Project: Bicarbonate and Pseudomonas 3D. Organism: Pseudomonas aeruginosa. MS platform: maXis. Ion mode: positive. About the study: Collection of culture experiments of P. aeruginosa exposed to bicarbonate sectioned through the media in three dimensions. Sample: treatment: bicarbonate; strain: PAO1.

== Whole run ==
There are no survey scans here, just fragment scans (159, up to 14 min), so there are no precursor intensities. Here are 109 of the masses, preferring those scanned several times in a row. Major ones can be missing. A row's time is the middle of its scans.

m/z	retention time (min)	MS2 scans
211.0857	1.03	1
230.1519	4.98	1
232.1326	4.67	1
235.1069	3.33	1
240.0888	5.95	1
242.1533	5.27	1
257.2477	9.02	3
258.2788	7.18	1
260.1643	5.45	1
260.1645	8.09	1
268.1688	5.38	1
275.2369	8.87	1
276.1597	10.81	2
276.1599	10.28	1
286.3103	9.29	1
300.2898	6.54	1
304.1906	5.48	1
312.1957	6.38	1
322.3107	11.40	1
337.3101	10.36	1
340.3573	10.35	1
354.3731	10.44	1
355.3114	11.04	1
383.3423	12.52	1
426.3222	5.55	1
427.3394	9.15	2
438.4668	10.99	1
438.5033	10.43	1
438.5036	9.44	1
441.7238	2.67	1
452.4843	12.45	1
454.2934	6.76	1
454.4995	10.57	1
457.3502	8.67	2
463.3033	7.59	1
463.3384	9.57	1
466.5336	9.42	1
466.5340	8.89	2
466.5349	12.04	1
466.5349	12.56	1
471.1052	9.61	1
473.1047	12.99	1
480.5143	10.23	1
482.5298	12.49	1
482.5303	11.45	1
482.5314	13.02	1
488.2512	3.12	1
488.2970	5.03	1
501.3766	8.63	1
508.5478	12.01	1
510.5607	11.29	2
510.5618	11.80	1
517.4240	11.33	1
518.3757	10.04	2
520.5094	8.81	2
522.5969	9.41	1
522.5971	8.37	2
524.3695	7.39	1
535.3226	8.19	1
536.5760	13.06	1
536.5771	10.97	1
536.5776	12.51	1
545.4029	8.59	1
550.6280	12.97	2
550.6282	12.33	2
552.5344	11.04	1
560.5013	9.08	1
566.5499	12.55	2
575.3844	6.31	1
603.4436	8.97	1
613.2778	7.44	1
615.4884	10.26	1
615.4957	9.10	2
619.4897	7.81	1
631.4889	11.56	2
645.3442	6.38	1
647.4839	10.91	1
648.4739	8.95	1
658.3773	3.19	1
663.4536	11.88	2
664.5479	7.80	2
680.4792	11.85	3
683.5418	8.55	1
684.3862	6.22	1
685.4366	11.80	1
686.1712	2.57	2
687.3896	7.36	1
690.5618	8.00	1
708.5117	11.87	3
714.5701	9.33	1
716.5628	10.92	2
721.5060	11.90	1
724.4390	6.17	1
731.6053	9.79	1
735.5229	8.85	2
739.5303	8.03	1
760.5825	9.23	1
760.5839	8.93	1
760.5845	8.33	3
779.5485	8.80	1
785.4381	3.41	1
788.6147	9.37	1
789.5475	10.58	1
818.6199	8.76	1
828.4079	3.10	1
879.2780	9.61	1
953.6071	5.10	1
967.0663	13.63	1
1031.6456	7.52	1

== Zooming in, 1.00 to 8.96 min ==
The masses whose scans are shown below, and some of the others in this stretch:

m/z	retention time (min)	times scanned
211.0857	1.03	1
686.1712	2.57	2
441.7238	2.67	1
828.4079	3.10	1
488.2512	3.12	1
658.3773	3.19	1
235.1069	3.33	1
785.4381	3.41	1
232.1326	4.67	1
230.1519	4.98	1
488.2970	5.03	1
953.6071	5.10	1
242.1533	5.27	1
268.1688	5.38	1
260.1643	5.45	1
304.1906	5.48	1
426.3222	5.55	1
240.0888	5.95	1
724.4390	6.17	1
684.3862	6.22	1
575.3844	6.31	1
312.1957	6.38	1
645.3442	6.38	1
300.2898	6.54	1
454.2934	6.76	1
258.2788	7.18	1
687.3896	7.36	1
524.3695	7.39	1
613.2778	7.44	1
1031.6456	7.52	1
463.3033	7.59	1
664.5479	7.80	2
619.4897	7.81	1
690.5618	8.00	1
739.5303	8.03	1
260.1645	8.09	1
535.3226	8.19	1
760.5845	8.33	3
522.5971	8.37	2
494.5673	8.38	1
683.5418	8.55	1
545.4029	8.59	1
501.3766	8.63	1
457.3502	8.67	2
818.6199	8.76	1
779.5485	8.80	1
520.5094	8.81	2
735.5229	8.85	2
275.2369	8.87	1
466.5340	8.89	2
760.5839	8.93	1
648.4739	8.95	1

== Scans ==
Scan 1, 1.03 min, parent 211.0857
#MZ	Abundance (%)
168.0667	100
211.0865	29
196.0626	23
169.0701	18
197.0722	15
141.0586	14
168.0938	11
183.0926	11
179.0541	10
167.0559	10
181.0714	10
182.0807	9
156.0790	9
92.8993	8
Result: Ion C13H11N2O+, likely [M+H]+ of C13H10N2O; structure open. Estimated probability 0.82.
Structure candidates, most likely first:
  Pyocyanin, C[n+]1c2ccccc2nc2c([O-])cccc21 as [M+H]+, p=0.10
  1-Methoxyphenazine, COc1cccc2nc3ccccc3nc12 as [M+H]+, p=0.08
  C[n+]1c2ccccc2nc2cc(O)ccc21 as [M]+, p=0.04
  other, p=0.78

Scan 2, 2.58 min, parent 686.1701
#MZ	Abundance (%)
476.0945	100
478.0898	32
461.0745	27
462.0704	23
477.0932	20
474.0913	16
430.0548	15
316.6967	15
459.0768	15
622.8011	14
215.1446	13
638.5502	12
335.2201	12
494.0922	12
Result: Tentative formulas, best first: C25H37NO19P+, score 0.09. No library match.

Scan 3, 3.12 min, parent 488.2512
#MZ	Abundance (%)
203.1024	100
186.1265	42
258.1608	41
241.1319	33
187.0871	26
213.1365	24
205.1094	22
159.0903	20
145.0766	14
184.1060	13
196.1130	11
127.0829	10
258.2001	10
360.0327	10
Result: Tentative composition C24H34N5O6+. Another ion of the same compound would help confirm this. Estimated probability 0.56.

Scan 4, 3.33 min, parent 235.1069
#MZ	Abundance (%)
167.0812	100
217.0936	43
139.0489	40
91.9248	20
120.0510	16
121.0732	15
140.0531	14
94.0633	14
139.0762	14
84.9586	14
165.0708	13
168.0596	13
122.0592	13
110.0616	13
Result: Tentative composition C12H15N2O3+.

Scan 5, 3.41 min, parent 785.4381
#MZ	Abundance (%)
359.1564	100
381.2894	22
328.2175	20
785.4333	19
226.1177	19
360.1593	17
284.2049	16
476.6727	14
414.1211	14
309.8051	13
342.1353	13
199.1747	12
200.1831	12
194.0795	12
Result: Ion C35H61N8O12+, likely [M+H]+ of C35H60N8O12; structure open. A better scan would help confirm this. Estimated probability 0.90.

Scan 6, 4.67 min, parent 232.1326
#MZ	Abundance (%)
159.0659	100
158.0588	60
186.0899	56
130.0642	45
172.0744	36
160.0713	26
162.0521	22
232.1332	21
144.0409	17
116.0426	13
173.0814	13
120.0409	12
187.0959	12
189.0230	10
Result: Neutral losses: C2H6O to 186.0899. Composition C14H18NO2+; not identified further. A better scan would help confirm this.

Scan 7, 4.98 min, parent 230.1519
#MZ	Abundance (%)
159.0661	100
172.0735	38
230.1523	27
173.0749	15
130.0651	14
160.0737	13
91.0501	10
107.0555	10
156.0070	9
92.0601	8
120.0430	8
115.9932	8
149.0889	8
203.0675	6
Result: Tentative composition C15H20NO+. A better scan would help confirm this. Much of the strong signal is not assigned to this ion.

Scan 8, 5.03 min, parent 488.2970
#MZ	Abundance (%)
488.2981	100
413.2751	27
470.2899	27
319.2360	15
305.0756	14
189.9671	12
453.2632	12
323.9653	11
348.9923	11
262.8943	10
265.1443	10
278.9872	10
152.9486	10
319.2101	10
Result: Composition C26H43NNaO6+; not identified further. A better scan would help confirm this.

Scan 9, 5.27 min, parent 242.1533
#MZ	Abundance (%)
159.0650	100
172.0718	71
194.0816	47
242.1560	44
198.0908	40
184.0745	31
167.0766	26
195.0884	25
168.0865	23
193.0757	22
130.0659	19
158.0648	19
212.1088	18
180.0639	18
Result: By mass alone: 130.0659 C9H8N+. No formula scored well. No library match.

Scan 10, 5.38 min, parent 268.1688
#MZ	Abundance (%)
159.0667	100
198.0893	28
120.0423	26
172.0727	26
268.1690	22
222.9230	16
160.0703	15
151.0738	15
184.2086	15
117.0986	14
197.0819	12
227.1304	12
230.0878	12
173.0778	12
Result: Ion C18H22NO+, likely [M+H]+ of C18H21NO; structure open. Much of the strong signal is not assigned to this ion.

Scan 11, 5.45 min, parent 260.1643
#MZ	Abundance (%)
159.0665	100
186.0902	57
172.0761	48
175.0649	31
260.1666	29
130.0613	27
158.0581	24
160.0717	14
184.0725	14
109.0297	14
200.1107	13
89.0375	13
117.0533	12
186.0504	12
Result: Ion C16H22NO2+, likely [M+H]+ of C16H21NO2; structure open. Estimated probability 0.85.

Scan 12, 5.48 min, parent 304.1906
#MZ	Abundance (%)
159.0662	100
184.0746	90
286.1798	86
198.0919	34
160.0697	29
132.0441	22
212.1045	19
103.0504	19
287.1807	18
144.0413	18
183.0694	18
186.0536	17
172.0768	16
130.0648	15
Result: Neutral losses: H2O to 286.1798. By mass alone: 130.0648 C9H8N+. No formula scored well. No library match.

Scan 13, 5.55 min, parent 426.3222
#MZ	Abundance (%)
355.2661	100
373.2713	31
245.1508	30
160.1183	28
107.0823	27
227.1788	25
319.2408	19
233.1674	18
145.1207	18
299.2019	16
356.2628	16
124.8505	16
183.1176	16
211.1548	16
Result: Tentative composition C24H44NO5+. Much of the strong signal is not assigned to this ion.

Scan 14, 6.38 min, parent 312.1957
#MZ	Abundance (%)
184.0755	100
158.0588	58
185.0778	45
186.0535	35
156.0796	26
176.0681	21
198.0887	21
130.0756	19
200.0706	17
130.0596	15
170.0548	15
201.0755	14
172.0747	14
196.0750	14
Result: No formula scored well. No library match.

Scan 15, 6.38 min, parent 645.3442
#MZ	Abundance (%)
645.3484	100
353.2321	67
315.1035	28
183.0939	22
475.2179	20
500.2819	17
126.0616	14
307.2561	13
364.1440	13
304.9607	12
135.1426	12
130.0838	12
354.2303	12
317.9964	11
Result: Tentative composition C30H54NaO13+. A better scan would help confirm this.

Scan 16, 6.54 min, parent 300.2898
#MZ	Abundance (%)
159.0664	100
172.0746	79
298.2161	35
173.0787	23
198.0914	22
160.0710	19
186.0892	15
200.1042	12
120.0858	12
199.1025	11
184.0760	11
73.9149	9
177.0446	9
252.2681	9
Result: Composition C18H38NO2+; not identified further. Much of the strong signal is not assigned to this ion.

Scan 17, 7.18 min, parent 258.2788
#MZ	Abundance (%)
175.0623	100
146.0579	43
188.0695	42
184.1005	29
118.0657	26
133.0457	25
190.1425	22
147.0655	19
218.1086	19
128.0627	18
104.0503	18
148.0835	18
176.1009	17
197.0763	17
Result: No formula scored well. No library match.

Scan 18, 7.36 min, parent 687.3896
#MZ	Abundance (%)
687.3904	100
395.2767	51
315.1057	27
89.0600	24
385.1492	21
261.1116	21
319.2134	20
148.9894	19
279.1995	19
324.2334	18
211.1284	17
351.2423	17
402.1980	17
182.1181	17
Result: Tentative composition C33H60NaO13+. A better scan would help confirm this. Estimated probability 0.80.

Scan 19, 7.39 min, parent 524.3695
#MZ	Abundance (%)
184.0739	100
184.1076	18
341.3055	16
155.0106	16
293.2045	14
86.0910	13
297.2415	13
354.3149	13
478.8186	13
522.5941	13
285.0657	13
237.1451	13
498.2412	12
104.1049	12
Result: Fragments: 354.3149 C25H40N+, 341.3055 C21H41O3+, 297.2415 C18H33O3+, 155.0106 C3H8O5P+. Tentative composition C26H55NO7P+.

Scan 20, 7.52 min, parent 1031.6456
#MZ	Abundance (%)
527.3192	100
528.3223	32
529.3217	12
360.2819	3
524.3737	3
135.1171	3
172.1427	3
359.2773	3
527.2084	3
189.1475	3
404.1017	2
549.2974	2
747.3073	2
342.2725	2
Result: Tentative composition C52H96NaO18+. Much of the strong signal is not assigned to this ion.

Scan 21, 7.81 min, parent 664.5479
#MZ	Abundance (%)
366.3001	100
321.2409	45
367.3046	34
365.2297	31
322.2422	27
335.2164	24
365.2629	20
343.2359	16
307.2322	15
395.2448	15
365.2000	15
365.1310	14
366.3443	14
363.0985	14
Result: Tentative composition C40H74NO6+. A better scan would help confirm this. Estimated probability 0.80.

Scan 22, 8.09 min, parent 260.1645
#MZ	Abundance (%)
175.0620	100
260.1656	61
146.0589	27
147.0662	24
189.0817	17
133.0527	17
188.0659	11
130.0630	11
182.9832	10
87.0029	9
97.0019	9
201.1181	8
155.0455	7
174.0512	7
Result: Likely 2-heptyl-3-hydroxy-4(1H)-Quinolone, CCCCCCCc1nc2ccccc2c(O)c1O or a close isomer (C16H21NO2, [M+H]+). Estimated probability 0.74.
Structure candidates for C16H21NO2 [M+H]+, most likely first:
  2-heptyl-3-hydroxy-4(1H)-Quinolone, CCCCCCCc1nc2ccccc2c(O)c1O, p=0.43
  other, p=0.57

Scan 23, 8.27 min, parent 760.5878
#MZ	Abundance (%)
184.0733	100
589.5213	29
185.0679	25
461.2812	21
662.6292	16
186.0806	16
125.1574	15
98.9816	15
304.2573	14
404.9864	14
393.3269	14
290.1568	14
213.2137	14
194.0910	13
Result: Lipid: PC 34:1 (C42H82NO8P, [M+H]+). Sum composition; the individual chains are not resolved.

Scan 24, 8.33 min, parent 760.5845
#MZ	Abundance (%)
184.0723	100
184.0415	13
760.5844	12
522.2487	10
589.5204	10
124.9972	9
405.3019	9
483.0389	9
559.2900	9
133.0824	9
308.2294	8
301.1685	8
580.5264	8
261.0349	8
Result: Level 3: PC 34:1 | C42H82NO8P | [M+H]+.

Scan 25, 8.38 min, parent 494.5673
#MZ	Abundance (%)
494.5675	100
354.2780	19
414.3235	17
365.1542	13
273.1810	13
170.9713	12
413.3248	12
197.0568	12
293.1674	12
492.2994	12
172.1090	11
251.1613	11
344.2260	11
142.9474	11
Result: Tentative composition C34H72N+. A better scan would help confirm this. Much of the strong signal is not assigned to this ion.

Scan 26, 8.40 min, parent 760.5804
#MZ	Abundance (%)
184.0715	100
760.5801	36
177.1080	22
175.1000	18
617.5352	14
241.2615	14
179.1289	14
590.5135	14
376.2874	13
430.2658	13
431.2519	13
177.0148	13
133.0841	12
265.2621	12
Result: Likely the lipid PC 34:1 (C42H82NO8P, [M+H]+). A better scan would help confirm this. Estimated probability 0.85.

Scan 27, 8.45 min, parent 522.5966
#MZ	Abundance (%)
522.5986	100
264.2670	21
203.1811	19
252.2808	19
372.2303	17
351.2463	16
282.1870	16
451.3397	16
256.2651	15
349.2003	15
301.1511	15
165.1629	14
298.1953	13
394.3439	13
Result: Tentative composition C36H76N+. Much of the strong signal is not assigned to this ion.

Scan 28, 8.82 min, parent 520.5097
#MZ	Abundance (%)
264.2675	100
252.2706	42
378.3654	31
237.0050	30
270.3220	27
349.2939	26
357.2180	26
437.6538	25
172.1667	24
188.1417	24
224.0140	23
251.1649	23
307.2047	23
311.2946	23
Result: Peaks explained: 311.2946 C20H39O2+, 264.2675 C18H34N+, 188.1417 C13H18N+. Level 3: Cer 18:1;O2/16:0 | C34H67NO3 | [M+H-H2O]+. Double-bond positions are not determined.

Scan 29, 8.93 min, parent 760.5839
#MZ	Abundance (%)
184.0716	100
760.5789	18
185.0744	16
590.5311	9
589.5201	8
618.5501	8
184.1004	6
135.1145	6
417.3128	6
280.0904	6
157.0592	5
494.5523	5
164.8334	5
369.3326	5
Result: phosphatidylcholine; PC 34:1; C42H82NO8P; [M+H]+. Only the total of carbons and double bonds is known.

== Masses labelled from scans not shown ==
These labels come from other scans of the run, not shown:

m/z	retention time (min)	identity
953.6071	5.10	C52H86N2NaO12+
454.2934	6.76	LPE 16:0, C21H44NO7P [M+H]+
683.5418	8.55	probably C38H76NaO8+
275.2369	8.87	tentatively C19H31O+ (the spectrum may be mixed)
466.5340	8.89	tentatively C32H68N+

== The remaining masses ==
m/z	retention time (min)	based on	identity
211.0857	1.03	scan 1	probably C13H10N2O [M+H]+
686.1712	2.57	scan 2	no label
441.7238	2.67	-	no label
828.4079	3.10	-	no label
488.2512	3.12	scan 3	tentatively C24H34N5O6+
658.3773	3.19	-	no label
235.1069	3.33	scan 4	tentatively C12H15N2O3+
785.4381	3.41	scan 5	probably C35H60N8O12 [M+H]+
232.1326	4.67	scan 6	probably C14H18NO2+
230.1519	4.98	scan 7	tentatively C15H20NO+ (the spectrum may be mixed)
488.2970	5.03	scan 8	probably C26H43NNaO6+
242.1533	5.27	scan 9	no label
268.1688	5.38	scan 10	probably C18H21NO [M+H]+ (the spectrum may be mixed)
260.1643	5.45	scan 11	probably C16H21NO2 [M+H]+
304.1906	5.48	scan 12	no label
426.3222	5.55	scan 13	tentatively C24H44NO5+ (the spectrum may be mixed)
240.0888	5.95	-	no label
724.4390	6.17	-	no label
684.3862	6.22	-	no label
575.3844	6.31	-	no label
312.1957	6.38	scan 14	no label
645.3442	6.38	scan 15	tentatively C30H54NaO13+
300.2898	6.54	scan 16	probably C18H38NO2+ (the spectrum may be mixed)
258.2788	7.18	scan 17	no label
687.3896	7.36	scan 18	tentatively C33H60NaO13+
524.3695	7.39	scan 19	tentatively C26H55NO7P+
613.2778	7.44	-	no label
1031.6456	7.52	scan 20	tentatively C52H96NaO18+ (the spectrum may be mixed)
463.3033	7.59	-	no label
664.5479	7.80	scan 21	tentatively C40H74NO6+
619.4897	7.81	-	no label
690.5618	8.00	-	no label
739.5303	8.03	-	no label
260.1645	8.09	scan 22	likely 2-heptyl-3-hydroxy-4(1H)-Quinolone or an isomer, C16H21NO2 [M+H]+
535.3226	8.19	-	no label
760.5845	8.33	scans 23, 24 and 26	PC 34:1, C42H82NO8P [M+H]+
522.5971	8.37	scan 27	tentatively C36H76N+ (the spectrum may be mixed)
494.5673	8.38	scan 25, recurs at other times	tentatively C34H72N+ (the spectrum may be mixed) (perhaps background, or a peak's tail)
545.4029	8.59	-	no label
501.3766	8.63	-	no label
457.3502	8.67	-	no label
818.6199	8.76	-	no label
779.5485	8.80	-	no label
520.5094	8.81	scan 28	Cer 18:1;O2/16:0, C34H67NO3 [M+H-H2O]+
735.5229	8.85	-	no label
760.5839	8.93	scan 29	PC 34:1, C42H82NO8P [M+H]+
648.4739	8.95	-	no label